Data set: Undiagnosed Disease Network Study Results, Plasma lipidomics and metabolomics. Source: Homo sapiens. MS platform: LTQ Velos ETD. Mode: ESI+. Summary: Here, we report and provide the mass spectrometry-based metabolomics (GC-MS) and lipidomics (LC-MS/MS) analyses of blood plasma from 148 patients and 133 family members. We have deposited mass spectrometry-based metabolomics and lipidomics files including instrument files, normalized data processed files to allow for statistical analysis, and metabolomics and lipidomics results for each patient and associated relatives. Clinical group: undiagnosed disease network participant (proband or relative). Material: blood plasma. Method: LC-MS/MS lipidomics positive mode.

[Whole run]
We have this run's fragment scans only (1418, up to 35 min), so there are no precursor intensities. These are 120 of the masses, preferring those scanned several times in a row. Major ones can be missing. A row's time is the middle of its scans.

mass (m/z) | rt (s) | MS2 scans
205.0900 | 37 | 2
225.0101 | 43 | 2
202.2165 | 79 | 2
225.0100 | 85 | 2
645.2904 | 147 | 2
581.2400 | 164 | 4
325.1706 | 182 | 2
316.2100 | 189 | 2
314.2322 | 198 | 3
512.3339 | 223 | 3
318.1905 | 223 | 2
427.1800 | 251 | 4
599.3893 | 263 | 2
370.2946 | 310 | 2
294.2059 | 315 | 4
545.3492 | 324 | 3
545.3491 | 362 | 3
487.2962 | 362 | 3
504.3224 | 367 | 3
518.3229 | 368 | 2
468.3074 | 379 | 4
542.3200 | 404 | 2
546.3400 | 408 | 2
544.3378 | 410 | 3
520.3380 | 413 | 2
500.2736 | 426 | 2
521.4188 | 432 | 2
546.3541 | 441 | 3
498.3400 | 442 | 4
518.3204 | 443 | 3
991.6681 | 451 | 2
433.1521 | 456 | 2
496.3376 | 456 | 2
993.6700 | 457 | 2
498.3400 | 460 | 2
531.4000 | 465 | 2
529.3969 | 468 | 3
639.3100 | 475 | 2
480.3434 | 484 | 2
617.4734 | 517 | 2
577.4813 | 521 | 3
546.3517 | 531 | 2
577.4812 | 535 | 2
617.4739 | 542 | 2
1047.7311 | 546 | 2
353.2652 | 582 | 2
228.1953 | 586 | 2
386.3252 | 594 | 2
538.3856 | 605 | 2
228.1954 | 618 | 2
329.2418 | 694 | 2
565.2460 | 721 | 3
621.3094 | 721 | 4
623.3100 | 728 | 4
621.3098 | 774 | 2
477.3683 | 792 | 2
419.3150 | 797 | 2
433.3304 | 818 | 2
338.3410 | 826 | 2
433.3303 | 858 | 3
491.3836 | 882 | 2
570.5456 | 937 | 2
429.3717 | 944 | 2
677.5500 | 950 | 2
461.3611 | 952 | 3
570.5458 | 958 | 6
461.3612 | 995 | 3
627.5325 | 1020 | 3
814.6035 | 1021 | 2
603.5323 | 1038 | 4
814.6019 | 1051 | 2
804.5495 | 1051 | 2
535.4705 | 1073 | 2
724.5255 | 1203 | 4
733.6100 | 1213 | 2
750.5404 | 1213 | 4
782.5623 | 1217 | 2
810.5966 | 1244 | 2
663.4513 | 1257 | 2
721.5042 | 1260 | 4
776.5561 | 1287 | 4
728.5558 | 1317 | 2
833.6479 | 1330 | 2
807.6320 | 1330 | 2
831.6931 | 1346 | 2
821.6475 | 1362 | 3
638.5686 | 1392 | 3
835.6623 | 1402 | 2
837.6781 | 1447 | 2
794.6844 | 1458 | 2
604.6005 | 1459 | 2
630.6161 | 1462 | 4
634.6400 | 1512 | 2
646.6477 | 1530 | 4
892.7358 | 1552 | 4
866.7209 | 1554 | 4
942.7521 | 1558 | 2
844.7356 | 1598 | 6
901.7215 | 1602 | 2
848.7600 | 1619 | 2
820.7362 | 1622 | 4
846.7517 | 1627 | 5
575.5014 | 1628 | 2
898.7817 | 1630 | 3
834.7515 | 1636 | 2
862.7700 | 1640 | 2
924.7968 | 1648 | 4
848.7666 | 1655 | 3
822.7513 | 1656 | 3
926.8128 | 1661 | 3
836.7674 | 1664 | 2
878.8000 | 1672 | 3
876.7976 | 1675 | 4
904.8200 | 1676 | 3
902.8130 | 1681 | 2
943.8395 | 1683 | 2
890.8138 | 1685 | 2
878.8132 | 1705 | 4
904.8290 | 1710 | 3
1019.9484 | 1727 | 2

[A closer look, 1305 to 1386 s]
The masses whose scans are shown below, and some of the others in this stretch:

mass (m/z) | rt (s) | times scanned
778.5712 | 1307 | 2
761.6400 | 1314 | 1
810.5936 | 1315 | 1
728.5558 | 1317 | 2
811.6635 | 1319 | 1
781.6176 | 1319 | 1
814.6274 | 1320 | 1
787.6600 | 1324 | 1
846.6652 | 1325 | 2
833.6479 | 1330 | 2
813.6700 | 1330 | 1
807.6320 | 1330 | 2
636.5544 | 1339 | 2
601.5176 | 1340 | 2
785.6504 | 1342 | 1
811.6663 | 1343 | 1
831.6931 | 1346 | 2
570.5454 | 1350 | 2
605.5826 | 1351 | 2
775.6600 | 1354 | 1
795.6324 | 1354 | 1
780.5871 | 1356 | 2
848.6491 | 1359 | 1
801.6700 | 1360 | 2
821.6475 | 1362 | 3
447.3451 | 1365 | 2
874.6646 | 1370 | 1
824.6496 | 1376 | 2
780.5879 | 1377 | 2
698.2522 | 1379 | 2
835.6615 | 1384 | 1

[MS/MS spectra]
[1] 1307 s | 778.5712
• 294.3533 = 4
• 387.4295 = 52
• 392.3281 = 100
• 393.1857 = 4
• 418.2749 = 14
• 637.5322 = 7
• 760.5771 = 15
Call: Best ion formula, uncertain: C45H81NO7P+.
Peak assignments:
- m/z 392.3281 C21H47NO3P+
- m/z 418.2749 C28H36NO2+
- m/z 637.5322 C39H74O4P+

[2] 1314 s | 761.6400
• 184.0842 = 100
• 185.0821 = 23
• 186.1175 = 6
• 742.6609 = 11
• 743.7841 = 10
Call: Best ion formula, uncertain: C43H88N2O6P+. What was isolated is the M+2 isotope of that ion. Confidence 0.52.

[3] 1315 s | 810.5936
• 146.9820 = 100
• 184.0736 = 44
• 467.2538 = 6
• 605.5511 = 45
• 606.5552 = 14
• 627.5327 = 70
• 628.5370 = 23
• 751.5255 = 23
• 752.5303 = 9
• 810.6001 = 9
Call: Best ion formula, uncertain: C44H86NNaO8P+. This scan alone may not settle the call. Confidence 0.88.
Peak assignments:
- m/z 146.9820 C2H5NaO4P+
- m/z 467.2538 C23H41NaO6P+
- m/z 605.5511 C39H73O4+
- m/z 751.5255 C41H77NaO8P+ loss of C3H9N
- m/z 810.6001 C44H86NNaO8P+ precursor

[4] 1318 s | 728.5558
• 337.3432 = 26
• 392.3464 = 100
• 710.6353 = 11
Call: Ion formula C41H79NO7P+; adduct and structure open. This scan alone may not settle the call.

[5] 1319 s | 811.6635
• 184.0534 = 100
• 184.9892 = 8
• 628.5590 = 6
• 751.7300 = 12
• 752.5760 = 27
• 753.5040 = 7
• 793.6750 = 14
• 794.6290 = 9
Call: Best ion formula, uncertain: C47H92N2O6P+. This scan alone may not settle the call.

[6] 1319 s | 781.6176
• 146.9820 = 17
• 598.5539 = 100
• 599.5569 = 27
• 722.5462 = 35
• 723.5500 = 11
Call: Likely formula C43H87N2O6P ([M+Na]+, ion C43H87N2NaO6P+). Confidence 0.90. Likely class: Sphingolipids.
Peak assignments:
- m/z 146.9820 C2H5NaO4P+
- m/z 722.5462 C40H78NNaO6P+ loss of C3H9N

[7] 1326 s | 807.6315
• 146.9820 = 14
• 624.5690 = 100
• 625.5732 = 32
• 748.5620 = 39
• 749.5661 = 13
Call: Lipid SM 40:2;O2 (C45H89N2O6P, [M+Na]+); chains and positions are not fixed. Confidence 0.93.
Peak assignments:
- m/z 146.9820 C2H5NaO4P+
- m/z 748.5620 C42H80NNaO6P+ loss of C3H9N

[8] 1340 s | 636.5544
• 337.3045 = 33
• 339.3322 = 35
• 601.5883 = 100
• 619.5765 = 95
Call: Reads as inorganic or metal-containing ion. Confidence 0.80.

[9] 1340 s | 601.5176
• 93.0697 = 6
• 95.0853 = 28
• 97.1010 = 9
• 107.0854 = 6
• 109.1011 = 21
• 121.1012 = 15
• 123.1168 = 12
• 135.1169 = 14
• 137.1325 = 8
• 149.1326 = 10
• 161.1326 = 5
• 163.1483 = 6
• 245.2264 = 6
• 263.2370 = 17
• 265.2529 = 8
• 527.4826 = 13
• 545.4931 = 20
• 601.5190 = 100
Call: Likely formula C39H70O5 ([M+H-H2O]+, ion C39H69O4+). Confidence 0.85.
Peak assignments:
- m/z 93.0697 C7H9+
- m/z 95.0853 C7H11+
- m/z 97.1010 C7H13+
- m/z 107.0854 C8H11+
- m/z 109.1011 C8H13+
- m/z 121.1012 C9H13+
- m/z 123.1168 C9H15+
- m/z 135.1169 C10H15+
- m/z 137.1325 C10H17+
- m/z 149.1326 C11H17+
- m/z 161.1326 C12H17+
- m/z 163.1483 C12H19+
- m/z 245.2264 C18H29+
- m/z 263.2370 C18H31O+
- m/z 265.2529 C18H33O+
- m/z 527.4826 C36H63O2+ loss of C3H6O2
- m/z 545.4931 C36H65O3+ loss of C3H4O
- m/z 601.5190 C39H69O4+ precursor

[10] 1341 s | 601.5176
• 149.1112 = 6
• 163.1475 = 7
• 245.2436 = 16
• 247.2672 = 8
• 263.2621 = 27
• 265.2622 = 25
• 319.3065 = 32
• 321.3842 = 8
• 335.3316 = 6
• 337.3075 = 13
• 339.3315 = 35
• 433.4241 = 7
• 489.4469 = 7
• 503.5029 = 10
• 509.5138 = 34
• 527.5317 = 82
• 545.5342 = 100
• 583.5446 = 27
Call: Best ion formula, uncertain: C39H69O4+. Some main peaks are unassigned, so the spectrum may be mixed.

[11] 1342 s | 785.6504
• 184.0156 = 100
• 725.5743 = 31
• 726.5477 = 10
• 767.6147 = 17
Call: A weak lead: SM 40:2;O2, C45H89N2O6P, [M+H]+. This scan alone may not settle the call. Confidence 0.65.
Peak assignments:
- m/z 184.0156 C7H7NO3P+
- m/z 725.5743 C42H80NO6P+•

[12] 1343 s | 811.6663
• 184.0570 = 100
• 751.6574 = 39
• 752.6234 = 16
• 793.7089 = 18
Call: Ion formula C47H92N2O6P+; adduct and structure open. This scan alone may not settle the call. Some main peaks are unassigned, so the spectrum may be mixed.

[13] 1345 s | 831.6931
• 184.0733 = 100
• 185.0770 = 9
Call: Likely formula C47H95N2O7P ([M+H]+, ion C47H96N2O7P+). Confidence 0.85.
Peak assignments:
- m/z 184.0733 C5H15NO4P+

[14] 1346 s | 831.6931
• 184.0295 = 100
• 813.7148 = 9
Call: Best ion formula, uncertain: C47H96N2O7P+. This scan alone may not settle the call.

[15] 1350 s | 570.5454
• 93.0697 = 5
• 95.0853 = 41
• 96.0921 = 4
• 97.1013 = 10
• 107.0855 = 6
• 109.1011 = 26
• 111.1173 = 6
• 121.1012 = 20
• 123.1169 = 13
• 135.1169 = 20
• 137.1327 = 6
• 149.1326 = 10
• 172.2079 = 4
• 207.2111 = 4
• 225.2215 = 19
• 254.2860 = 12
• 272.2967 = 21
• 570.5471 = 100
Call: Best ion formula, uncertain: C35H72NO4+. This scan alone may not settle the call. Confidence 0.64.
Peak assignments:
- m/z 93.0697 C7H9+
- m/z 95.0853 C7H11+
- m/z 97.1013 C7H13+
- m/z 107.0855 C8H11+
- m/z 109.1011 C8H13+
- m/z 111.1173 C8H15+
- m/z 121.1012 C9H13+
- m/z 123.1169 C9H15+
- m/z 135.1169 C10H15+
- m/z 137.1327 C10H17+
- m/z 149.1326 C11H17+
- m/z 207.2111 C15H27+
- m/z 225.2215 C15H29O+
- m/z 570.5471 C35H72NO4+ precursor

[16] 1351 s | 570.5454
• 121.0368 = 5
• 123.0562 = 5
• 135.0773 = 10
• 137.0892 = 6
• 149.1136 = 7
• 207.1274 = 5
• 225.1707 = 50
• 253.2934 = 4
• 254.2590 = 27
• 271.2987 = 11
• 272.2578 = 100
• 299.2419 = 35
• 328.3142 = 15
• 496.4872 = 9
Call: Best ion formula, uncertain: C35H72NO4+. This scan alone may not settle the call.

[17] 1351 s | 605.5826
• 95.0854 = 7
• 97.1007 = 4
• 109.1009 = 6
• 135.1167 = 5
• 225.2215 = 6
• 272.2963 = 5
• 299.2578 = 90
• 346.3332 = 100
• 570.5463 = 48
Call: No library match. Formula: undetermined. Losses from the precursor: H2O + NH3 to 570.5463. Fragments with one fitting formula: 109.1009 C8H13+, 95.0854 C7H11+.

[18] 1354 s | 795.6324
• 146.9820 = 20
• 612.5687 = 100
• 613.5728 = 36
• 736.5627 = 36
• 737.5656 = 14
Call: Likely formula C44H89N2O6P ([M+Na]+, ion C44H89N2NaO6P+). Confidence 0.78.
Peak assignments:
- m/z 146.9820 C2H5NaO4P+
- m/z 736.5627 C41H80NNaO6P+ loss of C3H9N

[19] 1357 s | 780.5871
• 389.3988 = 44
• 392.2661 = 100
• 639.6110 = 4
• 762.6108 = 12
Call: Best ion formula, uncertain: C45H83NO7P+. This scan alone may not settle the call.

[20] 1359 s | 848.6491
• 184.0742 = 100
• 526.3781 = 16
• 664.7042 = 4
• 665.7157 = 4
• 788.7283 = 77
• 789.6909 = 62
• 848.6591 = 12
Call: [M+H]+ of PC O-42:6, C50H90NO7P (rule-based lipid annotation). Sum composition; the individual chains are not resolved.
Peak assignments:
- m/z 184.0742 C5H15NO4P+
- m/z 526.3781 C30H55O5P+•
- m/z 848.6591 C50H91NO7P+ precursor

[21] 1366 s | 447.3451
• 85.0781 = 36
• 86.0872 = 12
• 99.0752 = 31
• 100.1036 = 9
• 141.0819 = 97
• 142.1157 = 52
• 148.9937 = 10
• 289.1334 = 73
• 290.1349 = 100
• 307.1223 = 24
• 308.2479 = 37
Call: Best ion formula, uncertain: C28H47O4+. This scan alone may not settle the call. Some main peaks are unassigned, so the spectrum may be mixed.

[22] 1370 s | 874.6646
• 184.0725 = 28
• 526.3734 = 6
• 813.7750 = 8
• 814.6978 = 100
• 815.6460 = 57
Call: Best ion formula, uncertain: C52H93NO7P+. This scan alone may not settle the call.

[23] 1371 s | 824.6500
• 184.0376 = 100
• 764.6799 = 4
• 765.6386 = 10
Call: Likely formula C48H90NO7P ([M+H]+, ion C48H91NO7P+). This scan alone may not settle the call. Confidence 0.77.
Peak assignments:
- m/z 184.0376 C4H11NO5P+
- m/z 765.6386 C46H88NO5P+•

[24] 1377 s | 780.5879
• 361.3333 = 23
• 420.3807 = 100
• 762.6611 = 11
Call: Best ion formula, uncertain: C45H83NO7P+. This scan alone may not settle the call.

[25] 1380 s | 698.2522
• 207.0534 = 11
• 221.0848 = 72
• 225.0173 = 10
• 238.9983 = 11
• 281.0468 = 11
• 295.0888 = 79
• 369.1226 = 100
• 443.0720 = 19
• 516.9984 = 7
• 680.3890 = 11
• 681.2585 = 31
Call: Reads as siloxane background ion. This scan alone may not settle the call. Confidence 0.93.

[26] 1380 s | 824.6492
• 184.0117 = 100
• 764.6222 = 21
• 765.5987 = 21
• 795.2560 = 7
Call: Ion formula C48H91NO7P+; adduct and structure open. This scan alone may not settle the call.

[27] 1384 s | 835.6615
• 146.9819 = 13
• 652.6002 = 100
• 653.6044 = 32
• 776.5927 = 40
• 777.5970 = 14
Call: Likely formula C47H93N2O6P ([M+Na]+, ion C47H93N2NaO6P+). Confidence 0.95. Likely class: Sphingolipids.
Peak assignments:
- m/z 146.9819 C2H5NaO4P+
- m/z 776.5927 C44H84NNaO6P+ loss of C3H9N

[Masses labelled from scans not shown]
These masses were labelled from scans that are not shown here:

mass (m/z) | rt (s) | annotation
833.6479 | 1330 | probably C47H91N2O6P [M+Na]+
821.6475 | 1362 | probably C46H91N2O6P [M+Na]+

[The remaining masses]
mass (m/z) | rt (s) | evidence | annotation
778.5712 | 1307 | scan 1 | tentatively C45H81NO7P+
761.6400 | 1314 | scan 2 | perhaps an isotope peak of C43H88N2O6P+
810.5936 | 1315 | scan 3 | tentatively C44H86NNaO8P+
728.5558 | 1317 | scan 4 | probably C41H79NO7P+
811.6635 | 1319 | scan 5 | tentatively C47H92N2O6P+
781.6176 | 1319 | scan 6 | probably C43H87N2O6P [M+Na]+
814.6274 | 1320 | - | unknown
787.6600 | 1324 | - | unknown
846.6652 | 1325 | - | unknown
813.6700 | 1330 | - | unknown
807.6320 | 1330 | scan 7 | SM 40:2;O2, C45H89N2O6P [M+Na]+
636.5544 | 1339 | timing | probably [M+NH4]+ of the molecule that gives 601.5176 (C39H70O5)
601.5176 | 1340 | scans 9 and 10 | probably C39H70O5 [M+H-H2O]+
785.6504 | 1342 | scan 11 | tentatively SM 40:2;O2, C45H89N2O6P [M+H]+
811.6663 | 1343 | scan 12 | probably C47H92N2O6P+ (the spectrum may be mixed)
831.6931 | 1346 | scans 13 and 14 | probably C47H95N2O7P [M+H]+
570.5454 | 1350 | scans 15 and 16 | tentatively C35H72NO4+
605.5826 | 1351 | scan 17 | unknown
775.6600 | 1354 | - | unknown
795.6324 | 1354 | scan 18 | probably C44H89N2O6P [M+Na]+
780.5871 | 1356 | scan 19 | tentatively C45H83NO7P+
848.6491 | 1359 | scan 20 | PC O-42:6, C50H90NO7P [M+H]+
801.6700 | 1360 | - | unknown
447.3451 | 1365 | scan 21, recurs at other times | tentatively C28H47O4+ (the spectrum may be mixed) (perhaps background, or a peak's tail)
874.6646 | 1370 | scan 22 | tentatively C52H93NO7P+
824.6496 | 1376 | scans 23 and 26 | probably C48H90NO7P [M+H]+
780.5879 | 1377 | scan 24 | tentatively C45H83NO7P+
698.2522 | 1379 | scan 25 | probably a siloxane background ion
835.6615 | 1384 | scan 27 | probably C47H93N2O6P [M+Na]+

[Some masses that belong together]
- At 1340 s, 2 masses probably come from one molecule, C39H70O5: 601.5176 [M+H-H2O]+ and 636.5544 [M+NH4]+.